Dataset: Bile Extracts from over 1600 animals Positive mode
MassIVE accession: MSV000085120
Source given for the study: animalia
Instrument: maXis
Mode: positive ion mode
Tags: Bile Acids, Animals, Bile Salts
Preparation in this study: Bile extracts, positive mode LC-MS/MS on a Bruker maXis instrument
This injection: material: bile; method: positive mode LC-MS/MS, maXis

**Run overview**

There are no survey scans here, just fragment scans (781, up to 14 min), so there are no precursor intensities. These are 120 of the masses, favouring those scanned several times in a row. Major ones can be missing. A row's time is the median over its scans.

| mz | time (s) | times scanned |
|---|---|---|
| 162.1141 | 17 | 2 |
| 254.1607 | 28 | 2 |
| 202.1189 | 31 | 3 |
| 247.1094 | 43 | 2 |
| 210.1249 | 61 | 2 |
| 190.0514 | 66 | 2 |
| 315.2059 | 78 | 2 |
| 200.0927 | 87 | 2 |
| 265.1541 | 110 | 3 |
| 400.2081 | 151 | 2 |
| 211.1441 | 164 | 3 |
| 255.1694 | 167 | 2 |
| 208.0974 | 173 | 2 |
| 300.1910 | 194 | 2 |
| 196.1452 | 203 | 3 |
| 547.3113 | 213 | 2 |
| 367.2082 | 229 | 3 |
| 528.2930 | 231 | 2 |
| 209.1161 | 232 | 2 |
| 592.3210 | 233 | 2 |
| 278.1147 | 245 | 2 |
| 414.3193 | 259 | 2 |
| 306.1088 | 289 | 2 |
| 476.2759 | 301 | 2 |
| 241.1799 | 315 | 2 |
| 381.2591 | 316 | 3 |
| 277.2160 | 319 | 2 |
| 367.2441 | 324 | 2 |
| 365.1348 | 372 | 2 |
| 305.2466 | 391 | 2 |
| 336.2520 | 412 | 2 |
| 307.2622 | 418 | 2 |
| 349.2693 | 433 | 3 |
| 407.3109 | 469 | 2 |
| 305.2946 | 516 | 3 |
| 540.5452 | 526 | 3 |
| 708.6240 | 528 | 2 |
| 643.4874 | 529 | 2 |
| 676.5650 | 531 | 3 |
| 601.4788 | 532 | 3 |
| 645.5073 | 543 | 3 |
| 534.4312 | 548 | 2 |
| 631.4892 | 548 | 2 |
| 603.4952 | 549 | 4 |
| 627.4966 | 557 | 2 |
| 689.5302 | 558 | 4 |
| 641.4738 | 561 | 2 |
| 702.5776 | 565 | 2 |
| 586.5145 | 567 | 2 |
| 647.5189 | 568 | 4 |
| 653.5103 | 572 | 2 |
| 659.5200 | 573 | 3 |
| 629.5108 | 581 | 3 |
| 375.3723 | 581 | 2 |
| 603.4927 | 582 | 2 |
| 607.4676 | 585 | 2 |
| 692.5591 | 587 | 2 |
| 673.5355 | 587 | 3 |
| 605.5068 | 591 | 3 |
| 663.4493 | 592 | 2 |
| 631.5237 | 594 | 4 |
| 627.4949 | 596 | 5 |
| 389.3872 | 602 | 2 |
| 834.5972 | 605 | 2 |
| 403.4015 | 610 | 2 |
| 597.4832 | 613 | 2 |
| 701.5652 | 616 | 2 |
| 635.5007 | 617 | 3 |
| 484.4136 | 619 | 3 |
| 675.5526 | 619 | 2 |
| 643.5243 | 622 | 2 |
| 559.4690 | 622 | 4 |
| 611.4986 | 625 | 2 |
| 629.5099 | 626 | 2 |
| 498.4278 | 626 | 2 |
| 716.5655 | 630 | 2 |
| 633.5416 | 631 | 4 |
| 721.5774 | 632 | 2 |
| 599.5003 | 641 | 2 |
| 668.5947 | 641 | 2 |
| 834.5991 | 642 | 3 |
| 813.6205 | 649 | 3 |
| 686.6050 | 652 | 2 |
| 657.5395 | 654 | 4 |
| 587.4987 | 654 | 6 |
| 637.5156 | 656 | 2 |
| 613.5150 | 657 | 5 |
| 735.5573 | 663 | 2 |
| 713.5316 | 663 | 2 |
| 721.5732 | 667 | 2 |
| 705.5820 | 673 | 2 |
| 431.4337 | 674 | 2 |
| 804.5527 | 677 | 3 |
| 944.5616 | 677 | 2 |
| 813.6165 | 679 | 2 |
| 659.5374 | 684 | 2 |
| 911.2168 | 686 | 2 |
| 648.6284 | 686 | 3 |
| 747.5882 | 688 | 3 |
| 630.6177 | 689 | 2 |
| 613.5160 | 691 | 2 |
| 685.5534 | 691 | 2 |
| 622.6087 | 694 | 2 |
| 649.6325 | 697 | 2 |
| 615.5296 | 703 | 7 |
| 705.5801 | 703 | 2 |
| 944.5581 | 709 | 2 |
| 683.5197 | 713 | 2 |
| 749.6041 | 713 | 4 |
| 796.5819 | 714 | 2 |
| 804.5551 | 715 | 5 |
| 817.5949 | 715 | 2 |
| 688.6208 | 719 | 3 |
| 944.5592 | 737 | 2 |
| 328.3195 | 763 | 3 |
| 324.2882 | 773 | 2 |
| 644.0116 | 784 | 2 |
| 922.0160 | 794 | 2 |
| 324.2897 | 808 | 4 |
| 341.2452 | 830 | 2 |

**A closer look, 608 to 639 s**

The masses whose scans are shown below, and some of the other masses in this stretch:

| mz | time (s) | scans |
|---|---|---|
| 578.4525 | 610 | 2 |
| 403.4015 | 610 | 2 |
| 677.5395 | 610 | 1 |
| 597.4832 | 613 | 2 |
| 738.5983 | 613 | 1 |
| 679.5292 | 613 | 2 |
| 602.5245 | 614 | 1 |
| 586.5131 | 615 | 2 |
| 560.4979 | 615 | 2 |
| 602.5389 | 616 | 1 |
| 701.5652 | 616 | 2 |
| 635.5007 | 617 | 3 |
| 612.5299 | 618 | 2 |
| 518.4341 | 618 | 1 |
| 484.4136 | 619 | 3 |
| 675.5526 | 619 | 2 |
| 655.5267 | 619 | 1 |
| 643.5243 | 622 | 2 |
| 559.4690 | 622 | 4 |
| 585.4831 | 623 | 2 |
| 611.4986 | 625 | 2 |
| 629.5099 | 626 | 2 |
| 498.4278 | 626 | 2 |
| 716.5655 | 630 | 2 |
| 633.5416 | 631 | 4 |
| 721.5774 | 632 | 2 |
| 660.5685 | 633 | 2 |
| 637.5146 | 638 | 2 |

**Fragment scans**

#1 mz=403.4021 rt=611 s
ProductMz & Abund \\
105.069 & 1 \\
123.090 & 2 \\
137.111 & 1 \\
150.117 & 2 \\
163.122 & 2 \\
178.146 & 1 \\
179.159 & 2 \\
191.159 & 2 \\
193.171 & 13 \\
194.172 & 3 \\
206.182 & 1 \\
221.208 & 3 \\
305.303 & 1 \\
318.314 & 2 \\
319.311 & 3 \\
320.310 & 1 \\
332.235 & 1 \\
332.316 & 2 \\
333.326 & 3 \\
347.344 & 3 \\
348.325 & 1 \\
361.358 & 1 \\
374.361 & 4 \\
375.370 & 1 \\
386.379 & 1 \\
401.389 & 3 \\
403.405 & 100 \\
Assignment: Precursor loses NH3 to 386.379, C2H4 to 375.370. Candidate ion formulas, none certain: C27H51N2+, score 0.89. The first would be C27H50N2 as [M+H]+. Under C27H51N2+: assigned ions: 386.379 C27H48N+, 375.370 C25H47N2+, 361.358 C24H45N2+, 347.344 C23H43N2+, 333.326 C22H41N2+, 319.311 C21H39N2+, 318.314 C22H40N+, 193.171 C12H21N2+, 163.122 C10H15N2+, 123.090 C7H11N2+, 105.069 C8H9+. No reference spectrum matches.

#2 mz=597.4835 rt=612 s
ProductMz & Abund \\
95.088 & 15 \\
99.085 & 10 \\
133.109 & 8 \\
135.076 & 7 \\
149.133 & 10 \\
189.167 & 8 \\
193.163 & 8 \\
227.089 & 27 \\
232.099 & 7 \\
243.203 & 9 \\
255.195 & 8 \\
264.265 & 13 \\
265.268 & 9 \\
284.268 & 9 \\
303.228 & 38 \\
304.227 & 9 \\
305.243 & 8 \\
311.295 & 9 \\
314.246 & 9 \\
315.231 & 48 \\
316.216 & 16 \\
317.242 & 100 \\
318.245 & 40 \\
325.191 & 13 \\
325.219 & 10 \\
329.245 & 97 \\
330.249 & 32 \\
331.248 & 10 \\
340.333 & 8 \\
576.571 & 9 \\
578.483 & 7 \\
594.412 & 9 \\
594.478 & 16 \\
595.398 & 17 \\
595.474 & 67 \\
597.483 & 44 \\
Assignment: Tentative composition C37H66NaO4+. This scan alone may not settle the call. Confidence 0.72.
Chance of each structure for C37H66O4 [M+Na]+: 8-[(Z)-octadec-9-enoyl]oxynonadeca-9,12-dienoic acid, CCCCCCC=CCC=CC(CCCCCCC(=O)O)OC(=O)CCCCCCCC=CCCCCCCCC (0.14); something else (0.86)
Assigned peaks: 597.483: C37H66NaO4+ (precursor); 317.242: C19H34NaO2+; 311.295: C20H39O2+; 305.243: C18H34NaO2+; 303.228: C18H32NaO2+; 149.133: C11H17+

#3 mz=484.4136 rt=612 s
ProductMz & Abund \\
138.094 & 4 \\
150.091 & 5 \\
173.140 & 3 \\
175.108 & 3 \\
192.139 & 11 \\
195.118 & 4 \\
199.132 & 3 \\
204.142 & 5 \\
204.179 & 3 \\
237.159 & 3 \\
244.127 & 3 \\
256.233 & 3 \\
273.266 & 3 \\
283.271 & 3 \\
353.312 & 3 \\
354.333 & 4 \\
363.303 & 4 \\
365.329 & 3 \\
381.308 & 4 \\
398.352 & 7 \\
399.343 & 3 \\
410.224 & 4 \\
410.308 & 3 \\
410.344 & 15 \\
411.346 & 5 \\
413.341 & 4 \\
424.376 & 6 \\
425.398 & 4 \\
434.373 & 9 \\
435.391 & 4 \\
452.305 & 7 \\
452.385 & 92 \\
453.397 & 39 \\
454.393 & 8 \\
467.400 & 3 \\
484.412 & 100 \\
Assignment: Precursor loses CH4O to 452.385. Candidate ion formulas, none certain: C32H54NO2+, score 0.72. The first would be C32H53NO2 as [M+H]+. Under C32H54NO2+: assigned ions: 452.385 C31H50NO+, 410.344 C28H44NO+, 354.333 C22H44NO2+, 195.118 C15H15+, 192.139 C12H18NO+, 150.091 C9H12NO+. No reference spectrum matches.

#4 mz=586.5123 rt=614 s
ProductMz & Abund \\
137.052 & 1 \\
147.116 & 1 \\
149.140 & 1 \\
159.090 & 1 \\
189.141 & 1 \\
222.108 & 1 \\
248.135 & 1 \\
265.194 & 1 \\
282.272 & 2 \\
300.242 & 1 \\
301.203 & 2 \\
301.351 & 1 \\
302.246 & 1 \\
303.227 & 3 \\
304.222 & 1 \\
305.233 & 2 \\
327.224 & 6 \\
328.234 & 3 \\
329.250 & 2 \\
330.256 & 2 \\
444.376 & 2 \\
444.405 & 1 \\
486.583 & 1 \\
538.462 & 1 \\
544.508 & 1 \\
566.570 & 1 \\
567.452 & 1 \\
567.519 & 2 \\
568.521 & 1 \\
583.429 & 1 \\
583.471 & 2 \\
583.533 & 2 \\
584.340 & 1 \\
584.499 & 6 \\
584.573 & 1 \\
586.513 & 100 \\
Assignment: Fragments with one fitting formula: 149.140 C5H17N4O+. No confident formula. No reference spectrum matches.

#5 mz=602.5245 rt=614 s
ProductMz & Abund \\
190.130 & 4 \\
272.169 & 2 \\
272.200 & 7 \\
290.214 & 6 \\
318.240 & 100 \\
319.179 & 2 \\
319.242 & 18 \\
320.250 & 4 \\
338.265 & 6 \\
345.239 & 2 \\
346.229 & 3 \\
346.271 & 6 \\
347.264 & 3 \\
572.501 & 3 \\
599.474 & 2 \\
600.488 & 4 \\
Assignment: Candidate ion formulas, none certain: C37H68N3O3+, score 0.16. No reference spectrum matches.

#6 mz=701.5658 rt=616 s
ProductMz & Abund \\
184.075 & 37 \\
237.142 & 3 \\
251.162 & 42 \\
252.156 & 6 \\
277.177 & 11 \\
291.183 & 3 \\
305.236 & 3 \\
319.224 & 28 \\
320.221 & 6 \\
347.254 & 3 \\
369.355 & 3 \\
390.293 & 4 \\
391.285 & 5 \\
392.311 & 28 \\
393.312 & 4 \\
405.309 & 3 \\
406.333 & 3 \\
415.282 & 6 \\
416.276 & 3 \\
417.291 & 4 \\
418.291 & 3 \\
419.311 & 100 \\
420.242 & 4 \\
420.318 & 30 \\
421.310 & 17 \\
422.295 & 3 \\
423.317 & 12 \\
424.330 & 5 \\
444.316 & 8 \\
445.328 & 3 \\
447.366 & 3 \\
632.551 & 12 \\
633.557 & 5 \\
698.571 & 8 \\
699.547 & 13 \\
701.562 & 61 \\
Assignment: Candidate ion formulas, none certain: C39H77N2O8+, score 0.22. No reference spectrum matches.

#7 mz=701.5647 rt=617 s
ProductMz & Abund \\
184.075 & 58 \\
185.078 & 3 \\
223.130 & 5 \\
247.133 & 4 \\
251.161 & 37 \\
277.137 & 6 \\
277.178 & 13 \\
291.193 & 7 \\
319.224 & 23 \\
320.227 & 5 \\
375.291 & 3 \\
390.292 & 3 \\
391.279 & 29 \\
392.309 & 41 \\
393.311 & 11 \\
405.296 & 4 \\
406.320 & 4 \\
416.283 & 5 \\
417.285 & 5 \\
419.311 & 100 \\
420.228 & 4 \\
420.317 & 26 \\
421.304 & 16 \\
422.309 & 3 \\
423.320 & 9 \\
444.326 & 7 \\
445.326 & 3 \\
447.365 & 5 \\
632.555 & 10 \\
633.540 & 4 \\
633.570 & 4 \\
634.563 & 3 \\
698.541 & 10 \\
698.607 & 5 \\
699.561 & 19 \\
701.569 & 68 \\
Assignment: Candidate ion formulas, none certain: C39H77N2O8+, score 0.11. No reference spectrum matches.

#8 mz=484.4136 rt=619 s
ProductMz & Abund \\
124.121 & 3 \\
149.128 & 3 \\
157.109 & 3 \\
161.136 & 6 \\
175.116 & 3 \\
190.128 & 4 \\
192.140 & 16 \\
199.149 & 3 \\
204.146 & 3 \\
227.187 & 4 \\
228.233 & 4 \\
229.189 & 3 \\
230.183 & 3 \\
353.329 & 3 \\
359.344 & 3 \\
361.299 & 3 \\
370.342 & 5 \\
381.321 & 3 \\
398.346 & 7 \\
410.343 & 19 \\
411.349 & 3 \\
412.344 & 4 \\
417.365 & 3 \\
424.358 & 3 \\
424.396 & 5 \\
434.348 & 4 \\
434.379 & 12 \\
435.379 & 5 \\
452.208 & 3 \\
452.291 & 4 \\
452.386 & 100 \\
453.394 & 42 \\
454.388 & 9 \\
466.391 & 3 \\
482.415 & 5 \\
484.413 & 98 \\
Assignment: Tentative composition C32H54NO2+. Confidence 0.53.
Assigned peaks: 484.413: C32H54NO2+ (precursor); 452.386: C31H50NO+; 434.379: C31H48N+; 424.396: C30H50N+; 410.343: C28H44NO+; 228.233: C14H30NO+

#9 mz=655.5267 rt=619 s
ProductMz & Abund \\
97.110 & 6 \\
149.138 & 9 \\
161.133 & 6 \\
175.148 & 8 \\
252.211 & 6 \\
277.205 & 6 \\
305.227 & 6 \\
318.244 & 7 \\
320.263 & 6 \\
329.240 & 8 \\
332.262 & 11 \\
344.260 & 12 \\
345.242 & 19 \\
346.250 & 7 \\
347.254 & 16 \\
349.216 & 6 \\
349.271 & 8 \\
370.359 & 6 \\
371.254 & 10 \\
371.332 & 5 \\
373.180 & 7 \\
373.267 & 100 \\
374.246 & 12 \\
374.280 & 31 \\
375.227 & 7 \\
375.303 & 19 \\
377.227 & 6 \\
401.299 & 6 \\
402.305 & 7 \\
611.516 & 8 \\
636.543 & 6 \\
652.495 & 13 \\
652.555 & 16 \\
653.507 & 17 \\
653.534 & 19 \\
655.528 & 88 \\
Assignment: Fragments with one fitting formula: 161.133 C12H17+, 149.138 C5H17N4O+. No confident formula. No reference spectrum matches.

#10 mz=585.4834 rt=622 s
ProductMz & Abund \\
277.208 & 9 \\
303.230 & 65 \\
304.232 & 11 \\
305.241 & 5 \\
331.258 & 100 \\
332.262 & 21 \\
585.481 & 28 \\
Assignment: Ion C36H66NaO4+, likely [M+Na]+ of C36H66O4; structure open. Confidence 0.96.
Chance of each structure for C36H66O4 [M+Na]+: 8-[(11Z,14Z)-icosa-11,14-dienoyl]oxyhexadecanoic acid, CCCCCC=CCC=CCCCCCCCCCC(=O)OC(CCCCCCCC)CCCCCCC(=O)O (0.07); 10-[(11Z,14Z)-icosa-11,14-dienoyl]oxyhexadecanoic acid, CCCCCC=CCC=CCCCCCCCCCC(=O)OC(CCCCCC)CCCCCCCCC(=O)O (0.05); [(Z)-octadec-9-enoyl] (Z)-octadec-9-eneperoxoate, CCCCCCCCC=CCCCCCCCC(=O)OOC(=O)CCCCCCCC=CCCCCCCCC (0.05); 9-[(11Z,14Z)-icosa-11,14-dienoyl]oxyhexadecanoic acid, CCCCCC=CCC=CCCCCCCCCCC(=O)OC(CCCCCCC)CCCCCCCC(=O)O (0.04); something else (0.79)
Assigned peaks: 585.481: C36H66NaO4+ (precursor); 331.258: C20H36NaO2+

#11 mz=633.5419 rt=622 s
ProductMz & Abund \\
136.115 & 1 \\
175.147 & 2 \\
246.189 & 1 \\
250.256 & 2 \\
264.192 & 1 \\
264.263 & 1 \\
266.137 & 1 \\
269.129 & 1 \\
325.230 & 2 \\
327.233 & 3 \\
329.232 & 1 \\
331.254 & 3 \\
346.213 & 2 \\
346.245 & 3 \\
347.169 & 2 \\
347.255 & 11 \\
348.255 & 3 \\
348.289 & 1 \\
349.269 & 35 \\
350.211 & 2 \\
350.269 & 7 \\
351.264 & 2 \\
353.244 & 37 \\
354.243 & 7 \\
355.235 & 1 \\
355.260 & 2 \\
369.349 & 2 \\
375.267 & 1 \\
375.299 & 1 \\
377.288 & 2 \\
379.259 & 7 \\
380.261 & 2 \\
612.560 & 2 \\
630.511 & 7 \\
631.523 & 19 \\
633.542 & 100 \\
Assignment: Tentative composition C40H73O5+. Another ion of the same compound would help confirm this.

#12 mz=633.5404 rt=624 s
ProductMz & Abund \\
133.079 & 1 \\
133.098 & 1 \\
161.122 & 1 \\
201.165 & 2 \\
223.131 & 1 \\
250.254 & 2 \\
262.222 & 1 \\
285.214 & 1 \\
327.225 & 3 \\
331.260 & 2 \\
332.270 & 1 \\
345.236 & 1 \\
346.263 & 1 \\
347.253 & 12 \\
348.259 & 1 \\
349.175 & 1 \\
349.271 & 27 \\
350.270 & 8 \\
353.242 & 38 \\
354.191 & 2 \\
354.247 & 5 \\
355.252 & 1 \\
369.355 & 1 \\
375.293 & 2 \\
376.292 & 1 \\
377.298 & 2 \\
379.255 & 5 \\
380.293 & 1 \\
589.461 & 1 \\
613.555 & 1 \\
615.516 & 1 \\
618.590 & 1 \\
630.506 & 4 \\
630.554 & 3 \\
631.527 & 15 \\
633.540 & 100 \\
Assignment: Candidate ion formulas, none certain: C35H73N2O7+, score 0.10. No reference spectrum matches.

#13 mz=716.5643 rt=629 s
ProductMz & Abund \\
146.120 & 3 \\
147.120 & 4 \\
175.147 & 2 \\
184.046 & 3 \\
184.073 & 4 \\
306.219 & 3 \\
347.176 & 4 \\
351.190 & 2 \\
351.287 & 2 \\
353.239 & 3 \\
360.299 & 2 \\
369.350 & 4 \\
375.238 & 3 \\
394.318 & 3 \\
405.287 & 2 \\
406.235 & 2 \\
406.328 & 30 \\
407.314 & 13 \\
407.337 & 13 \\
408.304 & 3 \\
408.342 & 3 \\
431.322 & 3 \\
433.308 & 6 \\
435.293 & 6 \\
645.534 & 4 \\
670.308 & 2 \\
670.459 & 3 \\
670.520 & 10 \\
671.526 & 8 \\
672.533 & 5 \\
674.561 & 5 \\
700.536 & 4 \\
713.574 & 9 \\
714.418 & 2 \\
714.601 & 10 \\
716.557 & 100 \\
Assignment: Precursor loses C2H6O to 670.520. No confident formula. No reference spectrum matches.

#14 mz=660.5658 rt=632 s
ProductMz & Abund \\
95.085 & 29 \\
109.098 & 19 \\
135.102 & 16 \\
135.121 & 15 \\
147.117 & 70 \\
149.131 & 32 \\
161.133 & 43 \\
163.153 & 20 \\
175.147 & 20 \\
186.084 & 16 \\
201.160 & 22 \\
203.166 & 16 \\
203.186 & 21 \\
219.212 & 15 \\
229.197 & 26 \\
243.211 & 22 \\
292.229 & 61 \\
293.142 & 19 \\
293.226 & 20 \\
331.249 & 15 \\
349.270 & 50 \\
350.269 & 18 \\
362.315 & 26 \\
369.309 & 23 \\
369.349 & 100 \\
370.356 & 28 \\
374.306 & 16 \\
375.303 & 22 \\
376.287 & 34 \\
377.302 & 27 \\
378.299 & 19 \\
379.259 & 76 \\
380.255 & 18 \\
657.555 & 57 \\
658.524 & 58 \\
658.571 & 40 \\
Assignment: Formula only (level 4): ion C45H74NO2+; adduct uncertain.
Assigned peaks: 380.255: C25H34NO2+; 375.303: C28H39+; 374.306: C24H40NO2+; 369.349: C27H45+; 293.226: C22H29+; 292.229: C18H30NO2+; 243.211: C18H27+; 219.212: C16H27+; 175.147: C13H19+; 161.133: C12H17+; 149.131: C11H17+; 147.117: C11H15+; 95.085: C7H11+

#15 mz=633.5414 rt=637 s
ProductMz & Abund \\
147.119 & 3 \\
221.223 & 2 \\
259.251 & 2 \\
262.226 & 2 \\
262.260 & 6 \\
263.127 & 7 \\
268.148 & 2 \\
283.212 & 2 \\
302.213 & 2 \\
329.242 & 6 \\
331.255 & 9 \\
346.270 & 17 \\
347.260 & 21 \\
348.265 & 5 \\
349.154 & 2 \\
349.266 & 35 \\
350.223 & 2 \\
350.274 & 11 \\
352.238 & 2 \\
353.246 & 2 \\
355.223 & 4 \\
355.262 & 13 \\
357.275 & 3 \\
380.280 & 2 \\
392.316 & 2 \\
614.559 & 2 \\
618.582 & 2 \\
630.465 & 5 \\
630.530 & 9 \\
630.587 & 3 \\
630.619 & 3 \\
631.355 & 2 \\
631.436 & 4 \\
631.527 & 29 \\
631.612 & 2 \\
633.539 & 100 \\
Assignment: Tentative composition C40H73O5+. Another ion of the same compound would help confirm this.

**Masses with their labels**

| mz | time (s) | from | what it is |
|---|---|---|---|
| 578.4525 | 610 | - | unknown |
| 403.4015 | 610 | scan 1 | unknown |
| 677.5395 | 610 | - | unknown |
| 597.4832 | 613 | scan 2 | tentatively C37H66NaO4+ |
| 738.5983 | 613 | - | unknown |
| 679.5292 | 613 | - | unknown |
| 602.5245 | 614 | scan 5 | unknown |
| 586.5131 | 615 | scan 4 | unknown |
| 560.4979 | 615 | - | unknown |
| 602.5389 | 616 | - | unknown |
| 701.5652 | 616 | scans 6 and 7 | unknown |
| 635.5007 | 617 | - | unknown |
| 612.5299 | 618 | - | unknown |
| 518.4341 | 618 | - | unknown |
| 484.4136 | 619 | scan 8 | tentatively C32H54NO2+ |
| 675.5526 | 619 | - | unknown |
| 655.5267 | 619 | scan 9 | unknown |
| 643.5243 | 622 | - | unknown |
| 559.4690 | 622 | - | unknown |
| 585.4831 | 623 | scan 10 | probably C36H66O4 [M+Na]+ |
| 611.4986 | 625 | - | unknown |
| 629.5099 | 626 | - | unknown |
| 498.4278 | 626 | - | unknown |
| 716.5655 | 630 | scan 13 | unknown |
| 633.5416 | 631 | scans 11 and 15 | tentatively C40H73O5+ |
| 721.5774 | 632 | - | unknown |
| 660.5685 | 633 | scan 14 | C45H74NO2+ |
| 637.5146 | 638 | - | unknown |